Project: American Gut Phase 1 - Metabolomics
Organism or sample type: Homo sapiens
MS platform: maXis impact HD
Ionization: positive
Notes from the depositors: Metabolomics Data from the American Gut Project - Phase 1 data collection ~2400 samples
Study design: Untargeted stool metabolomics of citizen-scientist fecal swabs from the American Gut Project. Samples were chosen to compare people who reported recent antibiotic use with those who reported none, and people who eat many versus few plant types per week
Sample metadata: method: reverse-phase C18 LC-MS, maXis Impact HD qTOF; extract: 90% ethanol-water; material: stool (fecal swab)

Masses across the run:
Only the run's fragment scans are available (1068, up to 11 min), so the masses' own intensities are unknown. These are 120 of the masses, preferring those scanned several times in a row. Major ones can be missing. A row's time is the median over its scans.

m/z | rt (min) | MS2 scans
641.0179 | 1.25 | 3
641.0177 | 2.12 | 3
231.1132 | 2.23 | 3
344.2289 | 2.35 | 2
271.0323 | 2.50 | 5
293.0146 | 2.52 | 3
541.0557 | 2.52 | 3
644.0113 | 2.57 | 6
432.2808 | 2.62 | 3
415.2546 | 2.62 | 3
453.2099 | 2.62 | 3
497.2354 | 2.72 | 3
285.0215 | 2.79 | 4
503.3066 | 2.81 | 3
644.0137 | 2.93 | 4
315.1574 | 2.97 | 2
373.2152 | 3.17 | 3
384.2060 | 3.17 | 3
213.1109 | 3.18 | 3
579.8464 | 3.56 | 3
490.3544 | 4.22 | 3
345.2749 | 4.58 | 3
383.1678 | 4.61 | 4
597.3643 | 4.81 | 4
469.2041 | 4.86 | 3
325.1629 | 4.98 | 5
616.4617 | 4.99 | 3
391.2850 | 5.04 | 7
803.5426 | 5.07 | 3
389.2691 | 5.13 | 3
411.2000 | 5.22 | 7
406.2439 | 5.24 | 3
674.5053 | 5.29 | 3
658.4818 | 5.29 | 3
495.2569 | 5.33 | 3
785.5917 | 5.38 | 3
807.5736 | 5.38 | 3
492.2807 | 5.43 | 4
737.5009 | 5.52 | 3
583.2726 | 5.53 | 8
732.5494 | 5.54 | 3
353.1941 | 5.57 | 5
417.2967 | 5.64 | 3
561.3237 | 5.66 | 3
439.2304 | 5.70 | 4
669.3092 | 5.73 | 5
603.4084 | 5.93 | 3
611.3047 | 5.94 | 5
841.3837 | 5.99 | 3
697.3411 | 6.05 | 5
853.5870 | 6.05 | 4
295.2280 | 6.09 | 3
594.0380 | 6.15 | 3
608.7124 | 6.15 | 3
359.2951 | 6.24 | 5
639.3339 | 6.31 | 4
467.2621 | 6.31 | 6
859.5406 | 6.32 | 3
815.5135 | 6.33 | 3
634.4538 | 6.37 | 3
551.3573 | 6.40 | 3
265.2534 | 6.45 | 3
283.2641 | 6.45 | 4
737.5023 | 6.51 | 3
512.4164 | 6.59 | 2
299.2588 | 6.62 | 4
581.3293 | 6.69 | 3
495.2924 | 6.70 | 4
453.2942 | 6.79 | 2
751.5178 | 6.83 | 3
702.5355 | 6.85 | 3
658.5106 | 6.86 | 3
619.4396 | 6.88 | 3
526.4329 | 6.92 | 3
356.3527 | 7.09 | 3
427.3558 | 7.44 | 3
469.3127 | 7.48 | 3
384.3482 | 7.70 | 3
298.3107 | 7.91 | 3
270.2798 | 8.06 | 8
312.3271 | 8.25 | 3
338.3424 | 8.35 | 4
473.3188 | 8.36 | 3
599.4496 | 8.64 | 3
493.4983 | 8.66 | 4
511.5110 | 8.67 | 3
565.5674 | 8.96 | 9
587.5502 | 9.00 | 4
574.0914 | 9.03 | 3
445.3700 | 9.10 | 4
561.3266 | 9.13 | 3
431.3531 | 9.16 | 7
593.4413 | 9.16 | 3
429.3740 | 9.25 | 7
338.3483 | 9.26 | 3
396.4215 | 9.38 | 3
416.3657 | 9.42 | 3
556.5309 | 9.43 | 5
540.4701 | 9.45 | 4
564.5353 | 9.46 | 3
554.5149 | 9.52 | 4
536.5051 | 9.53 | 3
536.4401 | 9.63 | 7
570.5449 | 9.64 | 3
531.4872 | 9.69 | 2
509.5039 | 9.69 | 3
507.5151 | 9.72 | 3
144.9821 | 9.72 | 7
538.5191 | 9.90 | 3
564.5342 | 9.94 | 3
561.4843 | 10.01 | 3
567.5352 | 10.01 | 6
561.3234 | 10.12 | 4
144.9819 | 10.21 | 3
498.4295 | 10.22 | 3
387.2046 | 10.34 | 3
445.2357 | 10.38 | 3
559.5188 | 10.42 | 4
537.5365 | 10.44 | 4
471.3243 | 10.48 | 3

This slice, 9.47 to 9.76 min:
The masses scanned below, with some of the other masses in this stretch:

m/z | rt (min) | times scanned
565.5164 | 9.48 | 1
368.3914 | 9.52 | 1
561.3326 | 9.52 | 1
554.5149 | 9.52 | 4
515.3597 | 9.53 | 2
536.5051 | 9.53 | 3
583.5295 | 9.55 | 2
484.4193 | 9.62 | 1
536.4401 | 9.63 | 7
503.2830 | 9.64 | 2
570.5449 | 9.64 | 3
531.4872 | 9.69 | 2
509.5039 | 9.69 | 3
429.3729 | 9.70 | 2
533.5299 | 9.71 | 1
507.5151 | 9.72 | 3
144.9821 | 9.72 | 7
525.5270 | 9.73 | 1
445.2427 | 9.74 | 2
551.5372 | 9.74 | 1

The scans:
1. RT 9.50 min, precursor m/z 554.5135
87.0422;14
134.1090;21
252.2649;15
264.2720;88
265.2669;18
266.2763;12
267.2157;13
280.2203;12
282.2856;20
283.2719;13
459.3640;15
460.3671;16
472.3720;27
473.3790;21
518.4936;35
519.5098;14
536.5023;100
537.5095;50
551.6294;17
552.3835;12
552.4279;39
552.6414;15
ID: Likely formula C34H67NO4 ([M+H]+, ion C34H68NO4+). Much of the strong signal is not assigned to this ion.

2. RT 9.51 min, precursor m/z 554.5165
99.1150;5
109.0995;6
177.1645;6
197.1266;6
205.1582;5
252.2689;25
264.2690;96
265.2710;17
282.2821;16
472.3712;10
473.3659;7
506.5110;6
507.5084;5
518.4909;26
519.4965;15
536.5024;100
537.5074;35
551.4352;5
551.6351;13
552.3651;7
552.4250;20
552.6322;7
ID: A weak lead: Cer 34:1;O3, C34H67NO4, [M+H]+. This scan alone may not settle the call. Confidence 0.69.
Annotated peaks: 177.1645 C13H21+; 205.1582 C14H21O+; 252.2689 C17H34N+; 264.2690 C18H34N+; 518.4909 C34H64NO2+ (2 H2O lost); 536.5024 C34H66NO3+ (H2O lost)

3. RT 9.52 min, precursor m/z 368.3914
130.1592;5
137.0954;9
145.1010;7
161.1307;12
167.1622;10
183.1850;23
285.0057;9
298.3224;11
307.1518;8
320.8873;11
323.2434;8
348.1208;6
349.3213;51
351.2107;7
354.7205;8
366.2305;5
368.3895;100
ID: By mass alone: 145.1010 C11H13+, 130.1592 C8H20N+.

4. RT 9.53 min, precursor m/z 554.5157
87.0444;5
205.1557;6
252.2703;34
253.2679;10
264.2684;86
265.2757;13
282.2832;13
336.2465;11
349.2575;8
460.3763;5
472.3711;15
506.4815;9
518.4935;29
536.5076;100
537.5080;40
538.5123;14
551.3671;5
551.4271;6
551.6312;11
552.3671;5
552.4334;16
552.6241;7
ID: Composition C34H68NO4+; not identified further. This scan alone may not settle the call.

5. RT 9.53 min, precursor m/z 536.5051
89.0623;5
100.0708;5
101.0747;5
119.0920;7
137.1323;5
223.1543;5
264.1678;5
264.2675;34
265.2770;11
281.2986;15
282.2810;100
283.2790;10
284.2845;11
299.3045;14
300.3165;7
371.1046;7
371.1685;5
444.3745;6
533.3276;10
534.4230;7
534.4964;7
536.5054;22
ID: Appears at about the same time as scan 2, and together they fit one molecule, C34H67NO4, as [M+H]+ there and [M+H-H2O]+ here. Going by this scan only: Fragments are those of a ceramide. Mass fits Cer 18:1;O2/16:1, C34H65NO3, as [M+H]+.
Annotated peaks: 137.1323 C10H17+; 264.2675 C18H34N+; 536.5054 precursor

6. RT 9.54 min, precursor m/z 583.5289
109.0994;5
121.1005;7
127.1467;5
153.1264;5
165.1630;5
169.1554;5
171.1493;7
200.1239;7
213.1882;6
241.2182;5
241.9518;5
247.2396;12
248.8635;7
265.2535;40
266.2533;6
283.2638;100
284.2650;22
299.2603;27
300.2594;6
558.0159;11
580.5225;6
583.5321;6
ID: Likely formula C36H70O5 ([M+H]+, ion C36H71O5+). This scan alone may not settle the call. Confidence 0.73.
Possible structures for C36H70O5 [M+H]+ (probability): 12-(7-hydroxyoctadecanoyloxy)octadecanoic acid, CCCCCCCCCCCC(O)CCCCCC(=O)OC(CCCCCC)CCCCCCCCCCC(=O)O, p=0.34; 12-(12-hydroxyoctadecanoyloxy)octadecanoic acid, CCCCCCC(O)CCCCCCCCCCC(=O)OC(CCCCCC)CCCCCCCCCCC(=O)O, p=0.22; 4-(12-hydroxyoctadecanoyloxy)octadecanoic acid, CCCCCCCCCCCCCCC(CCC(=O)O)OC(=O)CCCCCCCCCCC(O)CCCCCC, p=0.03; not listed, p=0.41
Annotated peaks: 121.1005 C9H13+; 153.1264 C10H17O+; 165.1630 C12H21+; 265.2535 C18H33O+; 283.2638 C18H35O2+; 583.5321 precursor

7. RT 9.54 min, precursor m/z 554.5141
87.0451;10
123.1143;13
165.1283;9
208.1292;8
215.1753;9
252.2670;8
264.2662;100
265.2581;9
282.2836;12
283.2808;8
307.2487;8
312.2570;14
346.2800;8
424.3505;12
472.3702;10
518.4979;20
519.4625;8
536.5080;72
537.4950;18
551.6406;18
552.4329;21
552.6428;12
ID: Composition C34H68NO4+; not identified further.

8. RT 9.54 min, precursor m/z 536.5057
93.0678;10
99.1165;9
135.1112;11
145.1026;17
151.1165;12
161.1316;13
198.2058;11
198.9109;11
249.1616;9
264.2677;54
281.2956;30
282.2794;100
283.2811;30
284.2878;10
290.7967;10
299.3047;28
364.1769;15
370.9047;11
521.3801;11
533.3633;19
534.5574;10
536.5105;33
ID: Elutes with scan 2, and the two masses fit one molecule, C34H67NO4, as [M+H]+ there and [M+H-H2O]+ here. From this scan alone: Level 3: Cer 18:1;O2/16:1 | C34H65NO3 | [M+H]+.
Annotated peaks: 99.1165 C7H15+; 161.1316 C12H17+; 264.2677 C18H34N+; 282.2794 C18H36NO+

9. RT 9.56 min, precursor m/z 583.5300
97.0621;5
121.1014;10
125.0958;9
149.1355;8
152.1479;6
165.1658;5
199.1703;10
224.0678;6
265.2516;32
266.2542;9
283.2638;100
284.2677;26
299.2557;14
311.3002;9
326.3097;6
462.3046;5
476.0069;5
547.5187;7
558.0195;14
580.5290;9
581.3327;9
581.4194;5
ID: Composition C36H71O5+; not identified further. Confidence 0.96.
Possible structures for C36H70O5 [M+H]+ (probability): 12-(12-hydroxyoctadecanoyloxy)octadecanoic acid, CCCCCCC(O)CCCCCCCCCCC(=O)OC(CCCCCC)CCCCCCCCCCC(=O)O, p=0.19; 12-(7-hydroxyoctadecanoyloxy)octadecanoic acid, CCCCCCCCCCCC(O)CCCCCC(=O)OC(CCCCCC)CCCCCCCCCCC(=O)O, p=0.08; 2-(2-hexadecanoyloxyethoxy)ethyl hexadecanoate, CCCCCCCCCCCCCCCC(=O)OCCOCCOC(=O)CCCCCCCCCCCCCCC, p=0.04; not listed, p=0.69
Annotated peaks: 121.1014 C9H13+; 125.0958 C8H13O+; 265.2516 C18H33O+; 283.2638 C18H35O2+; 299.2557 C18H35O3+

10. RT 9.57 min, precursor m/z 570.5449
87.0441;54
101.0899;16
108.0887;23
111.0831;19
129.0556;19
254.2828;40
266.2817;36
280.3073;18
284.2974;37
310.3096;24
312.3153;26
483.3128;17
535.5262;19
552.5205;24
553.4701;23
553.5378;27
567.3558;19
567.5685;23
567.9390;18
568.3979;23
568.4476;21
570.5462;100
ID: Best ion formula, uncertain: C35H72NO4+.

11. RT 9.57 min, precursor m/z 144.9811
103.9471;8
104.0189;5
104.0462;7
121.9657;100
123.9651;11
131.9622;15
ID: Likely inorganic or metal-containing ion. Confidence 0.80.

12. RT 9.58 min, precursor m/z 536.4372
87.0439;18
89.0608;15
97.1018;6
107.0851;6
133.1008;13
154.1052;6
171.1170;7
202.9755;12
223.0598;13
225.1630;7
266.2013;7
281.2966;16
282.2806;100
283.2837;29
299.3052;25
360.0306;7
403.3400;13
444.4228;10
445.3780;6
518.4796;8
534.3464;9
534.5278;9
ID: By mass alone: 171.1170 C13H15+, 133.1008 C10H13+, 107.0851 C8H11+, 97.1018 C7H13+, 87.0439 C4H7O2+.

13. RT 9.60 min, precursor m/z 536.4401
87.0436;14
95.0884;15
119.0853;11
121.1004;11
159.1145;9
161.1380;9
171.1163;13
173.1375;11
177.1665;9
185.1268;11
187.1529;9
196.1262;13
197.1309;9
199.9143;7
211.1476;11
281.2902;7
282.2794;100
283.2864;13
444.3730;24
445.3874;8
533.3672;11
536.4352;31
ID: By mass alone: 171.1163 C13H15+, 121.1004 C9H13+, 119.0853 C9H11+, 87.0436 C4H7O2+.

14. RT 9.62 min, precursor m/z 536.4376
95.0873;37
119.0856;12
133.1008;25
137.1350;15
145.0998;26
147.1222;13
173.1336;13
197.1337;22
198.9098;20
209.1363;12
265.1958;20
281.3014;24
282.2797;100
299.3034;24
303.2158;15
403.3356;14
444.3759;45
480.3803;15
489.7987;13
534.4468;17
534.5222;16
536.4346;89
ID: By mass alone: 133.1008 C10H13+, 119.0856 C9H11+.

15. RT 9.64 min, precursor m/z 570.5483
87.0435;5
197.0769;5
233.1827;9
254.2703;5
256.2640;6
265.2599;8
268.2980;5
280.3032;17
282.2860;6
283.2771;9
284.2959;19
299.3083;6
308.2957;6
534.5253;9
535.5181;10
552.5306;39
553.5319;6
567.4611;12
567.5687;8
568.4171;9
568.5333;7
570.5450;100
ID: Composition C35H72NO4+; not identified further. This scan alone may not settle the call.

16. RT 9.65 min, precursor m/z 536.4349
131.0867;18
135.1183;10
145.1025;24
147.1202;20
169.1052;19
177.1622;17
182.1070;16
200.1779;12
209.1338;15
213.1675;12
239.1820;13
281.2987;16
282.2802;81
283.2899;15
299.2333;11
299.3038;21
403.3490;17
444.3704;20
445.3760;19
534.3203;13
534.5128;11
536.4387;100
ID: Unassigned.

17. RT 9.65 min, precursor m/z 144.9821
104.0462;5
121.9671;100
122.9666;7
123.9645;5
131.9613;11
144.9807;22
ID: Likely inorganic or metal-containing ion. Confidence 0.80.

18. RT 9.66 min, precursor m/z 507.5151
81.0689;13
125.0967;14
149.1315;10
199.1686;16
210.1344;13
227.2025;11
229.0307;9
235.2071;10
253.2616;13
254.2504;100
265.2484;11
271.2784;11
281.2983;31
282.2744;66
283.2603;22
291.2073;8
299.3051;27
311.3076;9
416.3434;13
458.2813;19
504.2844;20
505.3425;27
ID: Best ion formula, uncertain: C34H67O2+. This scan alone may not settle the call. Much of the strong signal is not assigned to this ion.

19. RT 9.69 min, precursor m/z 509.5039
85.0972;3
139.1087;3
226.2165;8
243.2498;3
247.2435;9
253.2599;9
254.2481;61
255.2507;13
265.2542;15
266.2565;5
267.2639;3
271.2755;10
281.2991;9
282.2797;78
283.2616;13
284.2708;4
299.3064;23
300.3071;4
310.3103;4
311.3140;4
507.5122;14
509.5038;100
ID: [M+H]+ of C32H64N2O2; probably N-[2-(tetradecanoylamino)ethyl]hexadecanamide, CCCCCCCCCCCCCCCC(=O)NCCNC(=O)CCCCCCCCCCCCC or a near isomer. Confidence 0.73. Likely class: Fatty Acyls.
Annotated peaks: 226.2165 C14H28NO+; 254.2481 C16H32NO+; 271.2755 C16H35N2O+; 282.2797 C18H36NO+; 283.2616 C18H35O2+; 299.3064 C18H39N2O+; 310.3103 C20H40NO+; 509.5038 precursor

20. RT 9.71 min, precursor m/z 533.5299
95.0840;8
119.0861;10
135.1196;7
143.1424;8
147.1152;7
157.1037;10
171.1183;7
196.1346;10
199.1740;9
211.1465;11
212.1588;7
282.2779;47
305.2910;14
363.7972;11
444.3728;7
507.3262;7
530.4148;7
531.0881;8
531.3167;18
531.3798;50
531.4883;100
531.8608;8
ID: Best ion formula, uncertain: C36H69O2+. Much of the strong signal is not assigned to this ion.

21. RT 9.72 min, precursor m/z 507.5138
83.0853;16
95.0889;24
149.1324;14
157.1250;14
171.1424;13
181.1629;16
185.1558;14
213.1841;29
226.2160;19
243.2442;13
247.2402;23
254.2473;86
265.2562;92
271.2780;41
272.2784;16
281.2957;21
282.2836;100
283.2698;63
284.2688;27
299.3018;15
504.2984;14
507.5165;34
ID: Best ion formula, uncertain: C34H67O2+. Much of the strong signal is not assigned to this ion.

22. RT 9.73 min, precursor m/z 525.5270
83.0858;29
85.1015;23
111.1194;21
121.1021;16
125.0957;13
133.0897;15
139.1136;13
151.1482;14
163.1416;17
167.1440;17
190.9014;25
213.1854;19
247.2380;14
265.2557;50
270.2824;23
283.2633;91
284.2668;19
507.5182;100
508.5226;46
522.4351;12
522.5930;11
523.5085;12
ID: Best ion formula, uncertain: C34H69O3+. This scan alone may not settle the call.

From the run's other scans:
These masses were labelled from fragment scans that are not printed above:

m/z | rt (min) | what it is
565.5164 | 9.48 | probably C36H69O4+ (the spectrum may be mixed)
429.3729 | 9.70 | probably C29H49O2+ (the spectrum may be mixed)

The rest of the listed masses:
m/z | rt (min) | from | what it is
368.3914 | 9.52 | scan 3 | unknown
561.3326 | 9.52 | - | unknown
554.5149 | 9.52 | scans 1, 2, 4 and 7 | tentatively Cer 34:1;O3, C34H67NO4 [M+H]+
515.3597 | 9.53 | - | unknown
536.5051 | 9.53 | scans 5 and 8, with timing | Cer 18:1;O2/16:1, C34H65NO3 [M+H]+, though it may just be [M+H-H2O]+ of the molecule that gives 554.5149 (tentatively Cer 34:1;O3)
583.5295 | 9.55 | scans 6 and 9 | probably C36H70O5 [M+H]+
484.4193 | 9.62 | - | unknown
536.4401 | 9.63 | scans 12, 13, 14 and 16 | unknown
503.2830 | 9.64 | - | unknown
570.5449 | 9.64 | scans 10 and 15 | tentatively C35H72NO4+
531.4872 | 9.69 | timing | probably [M+Na]+ of the molecule that gives 509.5039 (C32H64N2O2), usually a lab contaminant
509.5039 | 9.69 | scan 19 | likely N-[2-(tetradecanoylamino)ethyl]hexadecanamide or an isomer, C32H64N2O2 [M+H]+, usually a lab contaminant
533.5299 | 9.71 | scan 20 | tentatively C36H69O2+ (the spectrum may be mixed)
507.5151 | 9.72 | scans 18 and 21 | tentatively C34H67O2+ (the spectrum may be mixed)
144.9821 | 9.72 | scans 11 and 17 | probably an inorganic or metal-containing ion
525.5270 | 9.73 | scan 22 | tentatively C34H69O3+
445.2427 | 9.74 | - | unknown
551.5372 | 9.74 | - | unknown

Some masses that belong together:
- At 9.69 min, 2 masses probably come from one molecule, likely N-[2-(tetradecanoylamino)ethyl]hexadecanamide or an isomer (C32H64N2O2), usually a lab contaminant: 509.5039 [M+H]+ and 531.4872 [M+Na]+.